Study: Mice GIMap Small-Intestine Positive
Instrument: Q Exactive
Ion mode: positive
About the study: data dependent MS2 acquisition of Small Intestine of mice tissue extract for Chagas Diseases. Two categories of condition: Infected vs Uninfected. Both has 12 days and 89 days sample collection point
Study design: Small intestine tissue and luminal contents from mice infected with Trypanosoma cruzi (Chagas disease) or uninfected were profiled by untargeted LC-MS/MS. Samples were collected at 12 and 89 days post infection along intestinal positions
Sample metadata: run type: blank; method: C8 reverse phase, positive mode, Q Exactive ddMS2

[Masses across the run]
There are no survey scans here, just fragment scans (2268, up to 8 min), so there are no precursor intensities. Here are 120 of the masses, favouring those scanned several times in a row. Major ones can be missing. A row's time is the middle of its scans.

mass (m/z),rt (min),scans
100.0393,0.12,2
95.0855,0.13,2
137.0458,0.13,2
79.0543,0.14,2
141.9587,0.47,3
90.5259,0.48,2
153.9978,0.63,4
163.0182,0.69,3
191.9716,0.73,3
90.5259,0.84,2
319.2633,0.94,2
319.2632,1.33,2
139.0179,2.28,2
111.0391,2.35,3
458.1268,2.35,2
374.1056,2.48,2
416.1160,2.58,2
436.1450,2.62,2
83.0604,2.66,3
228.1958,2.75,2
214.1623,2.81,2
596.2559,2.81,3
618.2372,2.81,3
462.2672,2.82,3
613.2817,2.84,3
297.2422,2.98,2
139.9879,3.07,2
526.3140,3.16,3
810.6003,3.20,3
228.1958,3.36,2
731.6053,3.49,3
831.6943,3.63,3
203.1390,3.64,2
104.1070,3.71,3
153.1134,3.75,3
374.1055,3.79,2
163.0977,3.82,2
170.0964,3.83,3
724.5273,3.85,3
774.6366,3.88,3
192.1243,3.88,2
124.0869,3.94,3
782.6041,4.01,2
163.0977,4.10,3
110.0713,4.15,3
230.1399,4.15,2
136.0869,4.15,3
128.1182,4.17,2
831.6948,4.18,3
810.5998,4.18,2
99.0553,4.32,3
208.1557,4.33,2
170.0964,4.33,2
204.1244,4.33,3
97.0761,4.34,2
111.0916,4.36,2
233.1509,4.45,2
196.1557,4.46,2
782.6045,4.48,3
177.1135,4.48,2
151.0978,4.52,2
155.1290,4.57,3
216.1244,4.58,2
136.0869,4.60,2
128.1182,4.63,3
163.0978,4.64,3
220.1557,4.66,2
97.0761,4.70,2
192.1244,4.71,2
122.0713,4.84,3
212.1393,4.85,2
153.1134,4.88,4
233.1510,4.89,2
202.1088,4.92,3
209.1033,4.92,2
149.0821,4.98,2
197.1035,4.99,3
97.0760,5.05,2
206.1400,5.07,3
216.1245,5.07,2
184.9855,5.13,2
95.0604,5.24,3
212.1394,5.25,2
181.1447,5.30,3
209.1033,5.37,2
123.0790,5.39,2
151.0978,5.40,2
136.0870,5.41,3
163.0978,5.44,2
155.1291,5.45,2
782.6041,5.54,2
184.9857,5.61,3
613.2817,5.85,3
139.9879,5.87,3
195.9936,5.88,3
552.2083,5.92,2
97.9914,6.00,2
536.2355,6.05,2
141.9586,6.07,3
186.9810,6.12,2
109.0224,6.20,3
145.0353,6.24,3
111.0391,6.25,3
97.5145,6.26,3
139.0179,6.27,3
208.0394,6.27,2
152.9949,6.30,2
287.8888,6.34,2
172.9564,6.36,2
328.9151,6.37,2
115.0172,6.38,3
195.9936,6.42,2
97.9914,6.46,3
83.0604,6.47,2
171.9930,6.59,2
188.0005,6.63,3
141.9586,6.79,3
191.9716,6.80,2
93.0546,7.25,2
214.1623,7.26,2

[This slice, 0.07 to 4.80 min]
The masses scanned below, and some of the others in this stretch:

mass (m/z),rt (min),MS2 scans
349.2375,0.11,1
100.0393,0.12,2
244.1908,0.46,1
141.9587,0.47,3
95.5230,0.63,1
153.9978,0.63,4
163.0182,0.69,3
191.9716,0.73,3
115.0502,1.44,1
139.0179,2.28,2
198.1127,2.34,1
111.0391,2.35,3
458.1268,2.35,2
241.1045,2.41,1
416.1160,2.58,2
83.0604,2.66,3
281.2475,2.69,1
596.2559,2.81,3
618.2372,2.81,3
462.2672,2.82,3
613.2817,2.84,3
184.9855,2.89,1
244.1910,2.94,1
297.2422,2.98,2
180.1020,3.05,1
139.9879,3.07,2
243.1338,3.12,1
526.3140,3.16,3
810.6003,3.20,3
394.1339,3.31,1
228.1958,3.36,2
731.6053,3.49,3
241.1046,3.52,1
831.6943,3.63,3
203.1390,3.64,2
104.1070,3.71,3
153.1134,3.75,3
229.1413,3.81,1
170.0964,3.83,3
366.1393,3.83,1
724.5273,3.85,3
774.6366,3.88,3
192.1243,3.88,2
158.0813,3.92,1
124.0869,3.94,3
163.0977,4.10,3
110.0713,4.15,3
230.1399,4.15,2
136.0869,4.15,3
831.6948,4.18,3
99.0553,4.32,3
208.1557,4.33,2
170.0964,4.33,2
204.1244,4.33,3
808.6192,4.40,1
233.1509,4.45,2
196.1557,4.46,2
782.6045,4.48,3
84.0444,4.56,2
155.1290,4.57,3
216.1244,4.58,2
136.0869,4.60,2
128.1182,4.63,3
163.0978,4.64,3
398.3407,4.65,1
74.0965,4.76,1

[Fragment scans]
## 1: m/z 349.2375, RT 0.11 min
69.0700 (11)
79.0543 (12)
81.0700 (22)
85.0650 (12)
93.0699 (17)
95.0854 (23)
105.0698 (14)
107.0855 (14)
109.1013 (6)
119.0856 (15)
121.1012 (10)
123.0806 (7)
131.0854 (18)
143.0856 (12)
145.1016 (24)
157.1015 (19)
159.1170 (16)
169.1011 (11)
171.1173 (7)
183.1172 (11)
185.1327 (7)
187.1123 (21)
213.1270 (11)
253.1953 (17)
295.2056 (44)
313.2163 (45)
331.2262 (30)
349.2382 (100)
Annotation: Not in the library, but it fragments like Alfaxalone (CC(=O)C1CCC2C3CCC4CC(O)CCC4(C)C3C(=O)CC12C) offset by +15.9949 = +O. That gives C21H32O4 ([M+H]+). The scaffold is a hypothesis.
Peaks:
- 349.2382 C21H33O4+ (precursor)
- 331.2262 C21H31O3+ loss of H2O
- 313.2163 C21H29O2+ loss of 2 H2O
- 295.2056 C21H27O+ loss of 3 H2O
- 187.1123 C13H15O+
- 185.1327 C14H17+
- 183.1172 C14H15+
- 171.1173 C13H15+
- 159.1170 C12H15+
- 157.1015 C12H13+
- 145.1016 C11H13+
- 143.0856 C11H11+
- 131.0854 C10H11+
- 123.0806 C8H11O+
- 121.1012 C9H13+
- 119.0856 C9H11+
- 109.1013 C8H13+
- 107.0855 C8H11+
- 105.0698 C8H9+
- 95.0854 C7H11+
- 93.0699 C7H9+
- 85.0650 C5H9O+
- 81.0700 C6H9+
- 79.0543 C6H7+
- 69.0700 C5H9+

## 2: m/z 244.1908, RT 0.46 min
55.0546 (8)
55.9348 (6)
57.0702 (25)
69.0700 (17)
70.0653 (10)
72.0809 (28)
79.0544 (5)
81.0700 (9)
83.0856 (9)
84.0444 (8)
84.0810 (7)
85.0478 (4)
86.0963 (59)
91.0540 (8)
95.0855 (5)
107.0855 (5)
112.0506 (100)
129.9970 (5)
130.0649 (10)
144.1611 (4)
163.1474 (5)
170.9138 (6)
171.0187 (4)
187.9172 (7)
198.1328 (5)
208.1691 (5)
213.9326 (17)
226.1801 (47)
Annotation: C13H26NO3+; most likely C13H25NO3 as [M+H]+. No structure assigned. Confidence 0.79.
Peaks:
- 226.1801 C13H24NO2+ loss of H2O
- 208.1691 C13H22NO+ loss of 2 H2O
- 163.1474 C12H19+
- 107.0855 C8H11+
- 95.0855 C7H11+
- 91.0540 C7H7+
- 86.0963 C5H12N+
- 84.0810 C5H10N+
- 84.0444 C4H6NO+
- 83.0856 C6H11+
- 81.0700 C6H9+
- 79.0544 C6H7+
- 72.0809 C4H10N+
- 70.0653 C4H8N+
- 69.0700 C5H9+
- 57.0702 C4H9+
- 55.0546 C4H7+

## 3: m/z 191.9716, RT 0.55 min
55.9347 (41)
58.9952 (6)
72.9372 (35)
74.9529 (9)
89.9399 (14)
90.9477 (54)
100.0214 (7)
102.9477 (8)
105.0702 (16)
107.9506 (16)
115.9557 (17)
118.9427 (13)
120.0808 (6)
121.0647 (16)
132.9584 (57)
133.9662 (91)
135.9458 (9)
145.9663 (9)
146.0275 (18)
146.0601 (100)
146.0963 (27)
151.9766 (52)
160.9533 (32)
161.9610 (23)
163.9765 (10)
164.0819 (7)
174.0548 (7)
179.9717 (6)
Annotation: Reads as inorganic or metal-containing ion. Confidence 0.80.

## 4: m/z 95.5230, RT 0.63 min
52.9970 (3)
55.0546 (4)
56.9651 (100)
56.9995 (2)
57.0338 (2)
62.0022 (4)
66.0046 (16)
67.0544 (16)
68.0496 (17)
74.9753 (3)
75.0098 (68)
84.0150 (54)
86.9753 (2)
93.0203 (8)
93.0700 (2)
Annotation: Unknown.

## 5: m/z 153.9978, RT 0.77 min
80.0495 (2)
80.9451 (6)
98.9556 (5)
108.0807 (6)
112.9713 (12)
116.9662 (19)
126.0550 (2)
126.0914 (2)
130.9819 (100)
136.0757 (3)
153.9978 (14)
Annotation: Reads as inorganic or metal-containing ion. Confidence 0.80.

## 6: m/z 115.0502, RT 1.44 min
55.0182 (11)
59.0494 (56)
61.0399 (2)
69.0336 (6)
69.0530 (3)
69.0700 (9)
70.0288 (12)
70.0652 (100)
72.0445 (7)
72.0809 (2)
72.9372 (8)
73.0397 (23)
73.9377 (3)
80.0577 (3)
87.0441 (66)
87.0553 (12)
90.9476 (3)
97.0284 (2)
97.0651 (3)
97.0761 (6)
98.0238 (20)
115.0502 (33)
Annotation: C4H7N2O2+; most likely C4H6N2O2 as [M+H]+. No structure assigned.

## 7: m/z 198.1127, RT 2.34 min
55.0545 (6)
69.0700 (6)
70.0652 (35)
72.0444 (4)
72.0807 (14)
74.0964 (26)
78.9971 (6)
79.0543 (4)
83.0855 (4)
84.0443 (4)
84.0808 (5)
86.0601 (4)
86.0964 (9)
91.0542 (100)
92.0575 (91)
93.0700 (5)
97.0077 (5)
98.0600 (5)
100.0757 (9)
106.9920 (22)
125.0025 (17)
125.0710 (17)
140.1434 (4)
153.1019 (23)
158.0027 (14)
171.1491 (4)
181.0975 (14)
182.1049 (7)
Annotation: Tentative composition C10H16NO3+. Some main peaks are unassigned, so the spectrum may be mixed.

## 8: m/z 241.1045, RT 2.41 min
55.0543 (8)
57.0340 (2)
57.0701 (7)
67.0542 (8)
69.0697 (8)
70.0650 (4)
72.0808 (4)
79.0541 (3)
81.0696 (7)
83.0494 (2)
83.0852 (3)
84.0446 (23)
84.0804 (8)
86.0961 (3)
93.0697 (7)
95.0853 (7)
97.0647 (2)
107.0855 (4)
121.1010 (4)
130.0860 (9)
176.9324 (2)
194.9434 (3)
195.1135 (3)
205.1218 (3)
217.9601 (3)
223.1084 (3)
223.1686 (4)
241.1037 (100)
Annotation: Small ions: 130.0860 C6H12NO2+, 97.0647 C6H9O+, 95.0853 C7H11+, 86.0961 C5H12N+, 84.0804 C5H10N+, 84.0446 C4H6NO+, 83.0852 C6H11+, 83.0494 C5H7O+, 81.0696 C6H9+, 79.0541 C6H7+, 72.0808 C4H10N+, 70.0650 C4H8N+, 69.0697 C5H9+, 67.0542 C5H7+, 57.0701 C4H9+, 57.0340 C3H5O+, 55.0543 C4H7+. Possible markers: 84.0804 (lysine or pipecolate immonium), 84.0446 (glutamate or glutamine fragment), 70.0650 (proline immonium).

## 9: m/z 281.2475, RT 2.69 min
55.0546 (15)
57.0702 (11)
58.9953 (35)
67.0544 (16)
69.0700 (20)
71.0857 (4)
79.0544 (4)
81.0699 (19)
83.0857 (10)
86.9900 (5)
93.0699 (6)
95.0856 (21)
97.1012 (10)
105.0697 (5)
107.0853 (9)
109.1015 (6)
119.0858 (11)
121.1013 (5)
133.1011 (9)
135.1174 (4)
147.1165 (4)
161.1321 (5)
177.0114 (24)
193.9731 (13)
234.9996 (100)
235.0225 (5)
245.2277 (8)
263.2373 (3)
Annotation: Composition C18H33O2+; not identified further.

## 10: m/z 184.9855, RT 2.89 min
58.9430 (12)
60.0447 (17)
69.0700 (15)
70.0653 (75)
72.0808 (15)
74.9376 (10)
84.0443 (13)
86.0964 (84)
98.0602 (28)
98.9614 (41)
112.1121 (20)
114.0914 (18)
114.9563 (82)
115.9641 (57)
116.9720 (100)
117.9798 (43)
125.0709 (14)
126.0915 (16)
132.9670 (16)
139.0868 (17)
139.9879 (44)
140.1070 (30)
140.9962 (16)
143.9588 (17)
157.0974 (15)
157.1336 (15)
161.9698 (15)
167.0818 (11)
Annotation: Reads as inorganic or metal-containing ion. Confidence 0.80.

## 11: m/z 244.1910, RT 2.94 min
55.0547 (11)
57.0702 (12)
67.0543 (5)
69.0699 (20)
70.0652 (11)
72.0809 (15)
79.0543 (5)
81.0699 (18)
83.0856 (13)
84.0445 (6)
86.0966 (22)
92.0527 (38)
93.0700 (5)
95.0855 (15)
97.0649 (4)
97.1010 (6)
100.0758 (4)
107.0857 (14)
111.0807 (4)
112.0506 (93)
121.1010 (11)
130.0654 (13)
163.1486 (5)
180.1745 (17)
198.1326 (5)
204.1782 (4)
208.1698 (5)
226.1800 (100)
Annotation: C13H26NO3+; most likely C13H25NO3 as [M+H]+. No structure assigned. Confidence 0.79.
Peaks:
- 226.1800 C13H24NO2+ loss of H2O
- 208.1698 C13H22NO+ loss of 2 H2O
- 180.1745 C12H22N+ loss of CH2O2 + H2O
- 163.1486 C12H19+
- 121.1010 C9H13+
- 107.0857 C8H11+
- 100.0758 C5H10NO+
- 97.1010 C7H13+
- 95.0855 C7H11+
- 93.0700 C7H9+
- 86.0966 C5H12N+
- 84.0445 C4H6NO+
- 83.0856 C6H11+
- 81.0699 C6H9+
- 79.0543 C6H7+
- 72.0809 C4H10N+
- 70.0652 C4H8N+
- 69.0699 C5H9+
- 67.0543 C5H7+
- 57.0702 C4H9+
- 55.0547 C4H7+

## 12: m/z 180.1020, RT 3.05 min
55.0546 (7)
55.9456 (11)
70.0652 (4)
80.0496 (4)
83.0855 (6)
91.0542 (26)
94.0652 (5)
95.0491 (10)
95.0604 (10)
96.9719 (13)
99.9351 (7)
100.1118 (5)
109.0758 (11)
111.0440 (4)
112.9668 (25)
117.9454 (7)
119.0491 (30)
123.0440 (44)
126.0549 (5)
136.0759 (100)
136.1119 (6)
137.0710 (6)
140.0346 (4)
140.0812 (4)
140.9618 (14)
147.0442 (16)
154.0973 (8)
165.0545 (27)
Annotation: Composition C10H14NO2+; not identified further. A better scan would help confirm this. Confidence 0.90.
Peaks:
- 136.1119 C9H14N+ loss of CO2
- 136.0759 C8H10NO+ loss of C2H4O
- 126.0549 C6H8NO2+ loss of C4H6
- 123.0440 C7H7O2+ loss of C3H7N
- 119.0491 C8H7O+ loss of C2H7NO
- 111.0440 C6H7O2+ loss of C4H7N
- 95.0491 C6H7O+ loss of C4H7NO
- 94.0652 C6H8N+ loss of C4H6O2
- 91.0542 C7H7+ loss of C3H7NO2
- 83.0855 C6H11+ loss of C4H3NO2
- 80.0496 C5H6N+
- 70.0652 C4H8N+
- 55.0546 C4H7+

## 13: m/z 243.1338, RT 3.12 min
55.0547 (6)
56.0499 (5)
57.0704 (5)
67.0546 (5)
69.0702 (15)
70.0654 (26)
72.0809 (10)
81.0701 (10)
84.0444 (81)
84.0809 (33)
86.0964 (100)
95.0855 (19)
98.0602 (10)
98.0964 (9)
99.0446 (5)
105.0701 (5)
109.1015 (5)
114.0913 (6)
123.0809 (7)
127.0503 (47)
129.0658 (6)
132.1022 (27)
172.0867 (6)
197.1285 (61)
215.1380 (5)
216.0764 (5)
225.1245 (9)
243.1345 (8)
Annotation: C11H19N2O4+; most likely C11H18N2O4 as [M+H]+. No structure assigned. A better scan would help confirm this. Confidence 0.75.
Chance of each structure for C11H18N2O4 [M+H]+:
- 3-(5-butan-2-yl-3,6-dioxopiperazin-2-yl)propanoic acid, CCC(C)C1NC(=O)C(CCC(=O)O)NC1=O: 0.06
- PyroglutamylIsoleucine, CCC(C)C(NC(=O)C1CCC(=O)N1)C(=O)O: 0.05
- Pyroglutamylleucine, CC(C)CC(NC(=O)C1CCC(=O)N1)C(=O)O: 0.04
- other: 0.85
Peaks:
- 243.1345 C11H19N2O4+ (precursor)
- 197.1285 C10H17N2O2+ loss of CH2O2
- 132.1022 C6H14NO2+
- 129.0658 C5H9N2O2+
- 127.0503 C5H7N2O2+
- 123.0809 C8H11O+
- 114.0913 C6H12NO+
- 109.1015 C8H13+
- 105.0701 C8H9+
- 99.0446 C5H7O2+
- 98.0964 C6H12N+
- 98.0602 C5H8NO+
- 95.0855 C7H11+
- 86.0964 C5H12N+
- 84.0809 C5H10N+
- 84.0444 C4H6NO+
- 81.0701 C6H9+
- 72.0809 C4H10N+
- 70.0654 C4H8N+
- 69.0702 C5H9+
- 67.0546 C5H7+
- 57.0704 C4H9+
- 56.0499 C3H6N+
- 55.0547 C4H7+

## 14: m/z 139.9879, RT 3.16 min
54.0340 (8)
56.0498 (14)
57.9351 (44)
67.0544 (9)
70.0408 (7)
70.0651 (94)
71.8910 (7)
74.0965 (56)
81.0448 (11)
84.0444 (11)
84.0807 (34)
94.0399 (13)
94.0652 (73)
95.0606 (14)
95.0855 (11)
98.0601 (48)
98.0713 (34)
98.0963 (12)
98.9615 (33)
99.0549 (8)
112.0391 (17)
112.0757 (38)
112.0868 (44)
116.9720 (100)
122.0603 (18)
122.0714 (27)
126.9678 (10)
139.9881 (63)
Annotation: No annotation.

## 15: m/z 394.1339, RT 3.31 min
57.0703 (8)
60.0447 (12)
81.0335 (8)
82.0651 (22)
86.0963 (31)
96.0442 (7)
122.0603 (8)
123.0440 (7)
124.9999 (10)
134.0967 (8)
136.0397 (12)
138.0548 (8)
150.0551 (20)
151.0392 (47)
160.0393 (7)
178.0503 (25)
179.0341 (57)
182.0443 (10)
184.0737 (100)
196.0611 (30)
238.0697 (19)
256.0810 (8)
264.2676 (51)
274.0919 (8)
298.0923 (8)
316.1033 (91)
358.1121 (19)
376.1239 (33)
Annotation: Precursor loses H2O to 376.1239, 2 H2O to 358.1121. Small ions: 138.0548 C7H8NO2+, 134.0967 C9H12N+, 123.0440 C7H7O2+, 122.0603 C7H8NO+, 96.0442 C5H6NO+, 86.0963 C5H12N+, 82.0651 C5H8N+, 81.0335 C5H5O+, 60.0447 C2H6NO+, 57.0703 C4H9+.

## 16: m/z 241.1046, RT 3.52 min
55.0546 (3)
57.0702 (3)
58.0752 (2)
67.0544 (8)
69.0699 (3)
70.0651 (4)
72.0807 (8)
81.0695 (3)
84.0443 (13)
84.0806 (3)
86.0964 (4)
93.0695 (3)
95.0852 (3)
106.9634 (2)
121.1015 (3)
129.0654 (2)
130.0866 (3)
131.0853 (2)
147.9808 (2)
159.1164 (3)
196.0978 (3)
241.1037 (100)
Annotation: Small ions: 131.0853 C10H11+, 130.0866 C6H12NO2+, 95.0852 C7H11+, 86.0964 C5H12N+, 84.0806 C5H10N+, 84.0443 C4H6NO+, 81.0695 C6H9+, 72.0807 C4H10N+, 70.0651 C4H8N+, 69.0699 C5H9+, 67.0544 C5H7+, 57.0702 C4H9+, 55.0546 C4H7+. Possible markers: 86.0964 (leucine or isoleucine immonium), 84.0806 (lysine or pipecolate immonium), 84.0443 (glutamate or glutamine fragment).

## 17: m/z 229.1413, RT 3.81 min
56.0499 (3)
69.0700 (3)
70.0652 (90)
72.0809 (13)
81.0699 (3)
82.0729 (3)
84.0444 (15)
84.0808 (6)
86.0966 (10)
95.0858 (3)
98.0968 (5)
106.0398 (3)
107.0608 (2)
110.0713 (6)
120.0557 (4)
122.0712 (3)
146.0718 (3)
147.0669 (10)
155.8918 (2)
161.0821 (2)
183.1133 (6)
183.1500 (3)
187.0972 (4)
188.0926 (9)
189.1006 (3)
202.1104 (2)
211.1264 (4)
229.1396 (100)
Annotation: Small ions: 110.0713 C5H8N3+, 98.0968 C6H12N+, 86.0966 C5H12N+, 84.0808 C5H10N+, 72.0809 C4H10N+, 70.0652 C4H8N+. Possible markers: 70.0652 (proline immonium).

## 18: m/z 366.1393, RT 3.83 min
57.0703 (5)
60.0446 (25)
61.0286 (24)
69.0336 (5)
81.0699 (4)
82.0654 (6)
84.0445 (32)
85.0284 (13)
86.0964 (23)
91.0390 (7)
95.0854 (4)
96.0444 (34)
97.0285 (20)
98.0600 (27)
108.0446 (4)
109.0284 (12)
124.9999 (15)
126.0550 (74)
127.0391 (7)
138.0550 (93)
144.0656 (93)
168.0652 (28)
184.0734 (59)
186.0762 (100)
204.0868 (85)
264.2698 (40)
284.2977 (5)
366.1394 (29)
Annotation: Precursor loses C6H10O5 to 204.0868, C6H12O6 to 186.0762. Small ions: 168.0652 C8H10NO3+, 144.0656 C6H10NO3+, 138.0550 C7H8NO2+, 127.0391 C6H7O3+, 126.0550 C6H8NO2+, 109.0284 C6H5O2+, 98.0600 C5H8NO+, 97.0285 C5H5O2+, 96.0444 C5H6NO+, 91.0390 C3H7O3+, 86.0964 C5H12N+, 85.0284 C4H5O2+, 84.0445 C4H6NO+, 82.0654 C5H8N+, 61.0286 C2H5O2+, 60.0446 C2H6NO+. Possible markers: 84.0445 (glutamate or glutamine fragment).

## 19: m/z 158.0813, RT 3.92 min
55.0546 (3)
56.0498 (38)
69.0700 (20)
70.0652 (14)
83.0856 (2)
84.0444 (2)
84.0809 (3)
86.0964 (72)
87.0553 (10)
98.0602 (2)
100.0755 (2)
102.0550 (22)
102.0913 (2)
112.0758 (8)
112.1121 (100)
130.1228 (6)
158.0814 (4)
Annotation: C7H12NO3+; most likely C7H11NO3 as [M+H]+. No structure assigned. Confidence 0.74.
Peaks:
- 158.0814 C7H12NO3+ (precursor)
- 112.0758 C6H10NO+ loss of CH2O2
- 102.0550 C4H8NO2+ loss of C3H4O
- 86.0964 C5H12N+ loss of C2O3
- 70.0652 C4H8N+ loss of C3H4O3
- 69.0700 C5H9+ loss of C2H3NO3
- 56.0498 C3H6N+

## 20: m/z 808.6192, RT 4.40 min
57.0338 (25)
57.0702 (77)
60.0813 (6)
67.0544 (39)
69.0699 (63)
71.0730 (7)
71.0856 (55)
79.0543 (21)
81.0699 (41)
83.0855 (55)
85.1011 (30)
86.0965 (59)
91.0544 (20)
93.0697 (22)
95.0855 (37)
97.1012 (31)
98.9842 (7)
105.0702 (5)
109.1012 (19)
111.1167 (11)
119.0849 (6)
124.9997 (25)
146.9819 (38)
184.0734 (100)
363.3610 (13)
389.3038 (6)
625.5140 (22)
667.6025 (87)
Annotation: Tentative composition C47H87NO7P+. The call may need more than this one scan. Confidence 0.68.
Peaks:
- 667.6025 C45H79O3+
- 184.0734 C5H15NO4P+
- 124.9997 C2H6O4P+
- 119.0849 C9H11+
- 111.1167 C8H15+
- 109.1012 C8H13+
- 105.0702 C8H9+
- 98.9842 H4O4P+
- 97.1012 C7H13+
- 95.0855 C7H11+
- 93.0697 C7H9+
- 91.0544 C7H7+
- 86.0965 C5H12N+
- 85.1011 C6H13+
- 83.0855 C6H11+
- 81.0699 C6H9+
- 79.0543 C6H7+
- 71.0856 C5H11+
- 69.0699 C5H9+
- 67.0544 C5H7+
- 60.0813 C3H10N+
- 57.0702 C4H9+
- 57.0338 C3H5O+

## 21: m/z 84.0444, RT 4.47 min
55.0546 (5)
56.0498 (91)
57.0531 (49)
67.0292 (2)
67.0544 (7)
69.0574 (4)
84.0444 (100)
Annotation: Tentative composition C4H6NO+. May be an in-source fragment. Confidence 0.90.
Peaks:
- 84.0444 C4H6NO+ (precursor)
- 56.0498 C3H6N+ loss of CO

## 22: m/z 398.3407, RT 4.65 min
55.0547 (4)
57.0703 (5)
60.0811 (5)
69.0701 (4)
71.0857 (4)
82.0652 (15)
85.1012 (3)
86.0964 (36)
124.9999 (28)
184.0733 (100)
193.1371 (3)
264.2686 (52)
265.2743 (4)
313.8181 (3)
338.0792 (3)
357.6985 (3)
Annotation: Small ions: 86.0964 C5H12N+, 82.0652 C5H8N+.

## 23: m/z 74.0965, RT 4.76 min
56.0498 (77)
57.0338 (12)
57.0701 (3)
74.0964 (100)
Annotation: Tentative composition C4H12N+.

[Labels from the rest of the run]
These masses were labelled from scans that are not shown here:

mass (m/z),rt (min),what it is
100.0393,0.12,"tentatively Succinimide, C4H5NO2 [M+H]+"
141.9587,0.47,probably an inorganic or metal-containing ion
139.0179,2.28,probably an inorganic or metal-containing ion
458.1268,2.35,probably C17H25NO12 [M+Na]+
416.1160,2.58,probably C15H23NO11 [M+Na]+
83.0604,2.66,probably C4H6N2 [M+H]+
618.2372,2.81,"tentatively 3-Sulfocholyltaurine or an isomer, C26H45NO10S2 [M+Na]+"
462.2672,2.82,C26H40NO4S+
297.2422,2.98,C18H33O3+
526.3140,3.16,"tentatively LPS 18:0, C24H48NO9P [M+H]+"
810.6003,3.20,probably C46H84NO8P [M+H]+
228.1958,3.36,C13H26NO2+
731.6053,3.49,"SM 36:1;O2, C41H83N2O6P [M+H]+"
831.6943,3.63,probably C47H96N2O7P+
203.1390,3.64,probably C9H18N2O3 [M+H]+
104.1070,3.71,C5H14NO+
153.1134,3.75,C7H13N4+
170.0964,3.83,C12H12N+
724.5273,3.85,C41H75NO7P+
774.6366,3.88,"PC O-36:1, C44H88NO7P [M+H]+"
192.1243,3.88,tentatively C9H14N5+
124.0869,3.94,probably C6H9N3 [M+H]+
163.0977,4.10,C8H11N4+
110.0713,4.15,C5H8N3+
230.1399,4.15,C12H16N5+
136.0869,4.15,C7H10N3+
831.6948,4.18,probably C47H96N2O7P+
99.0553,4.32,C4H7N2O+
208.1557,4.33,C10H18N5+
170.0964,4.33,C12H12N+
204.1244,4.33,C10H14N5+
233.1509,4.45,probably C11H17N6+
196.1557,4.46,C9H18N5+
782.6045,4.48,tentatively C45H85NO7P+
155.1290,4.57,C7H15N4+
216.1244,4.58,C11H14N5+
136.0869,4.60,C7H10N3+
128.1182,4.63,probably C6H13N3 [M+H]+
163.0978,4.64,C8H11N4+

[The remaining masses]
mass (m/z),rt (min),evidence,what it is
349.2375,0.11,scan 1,probably C21H32O4 [M+H]+
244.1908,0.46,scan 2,probably C13H25NO3 [M+H]+
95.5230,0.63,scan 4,unlabelled
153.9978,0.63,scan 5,probably an inorganic or metal-containing ion
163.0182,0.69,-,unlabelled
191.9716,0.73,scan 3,probably an inorganic or metal-containing ion
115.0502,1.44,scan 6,probably C4H6N2O2 [M+H]+
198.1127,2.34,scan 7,tentatively C10H16NO3+ (the spectrum may be mixed)
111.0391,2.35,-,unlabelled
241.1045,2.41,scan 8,unlabelled
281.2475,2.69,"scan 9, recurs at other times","probably C18H33O2+ (perhaps background, or a peak's tail)"
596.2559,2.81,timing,probably [M+H]+ of the molecule that gives 618.2372 (tentatively 3-Sulfocholyltaurine or an isomer)
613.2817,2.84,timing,probably [M+NH4]+ of the molecule that gives 618.2372 (tentatively 3-Sulfocholyltaurine or an isomer)
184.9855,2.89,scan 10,probably an inorganic or metal-containing ion
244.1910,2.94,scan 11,probably C13H25NO3 [M+H]+
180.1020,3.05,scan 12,probably C10H14NO2+
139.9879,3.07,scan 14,unlabelled
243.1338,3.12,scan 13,probably C11H18N2O4 [M+H]+
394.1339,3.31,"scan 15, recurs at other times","unlabelled (perhaps background, or a peak's tail)"
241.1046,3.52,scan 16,unlabelled
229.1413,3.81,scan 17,unlabelled
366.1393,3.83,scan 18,unlabelled
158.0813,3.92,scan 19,probably C7H11NO3 [M+H]+
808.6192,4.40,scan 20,tentatively C47H87NO7P+
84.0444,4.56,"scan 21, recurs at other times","tentatively C4H6NO+ (perhaps background, or a peak's tail)"
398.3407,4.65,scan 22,unlabelled
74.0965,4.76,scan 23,tentatively C4H12N+

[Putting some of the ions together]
- At 2.81 min, 3 masses probably come from one molecule, tentatively 3-Sulfocholyltaurine or an isomer (C26H45NO10S2): 618.2372 [M+Na]+, 596.2559 [M+H]+ and 613.2817 [M+NH4]+.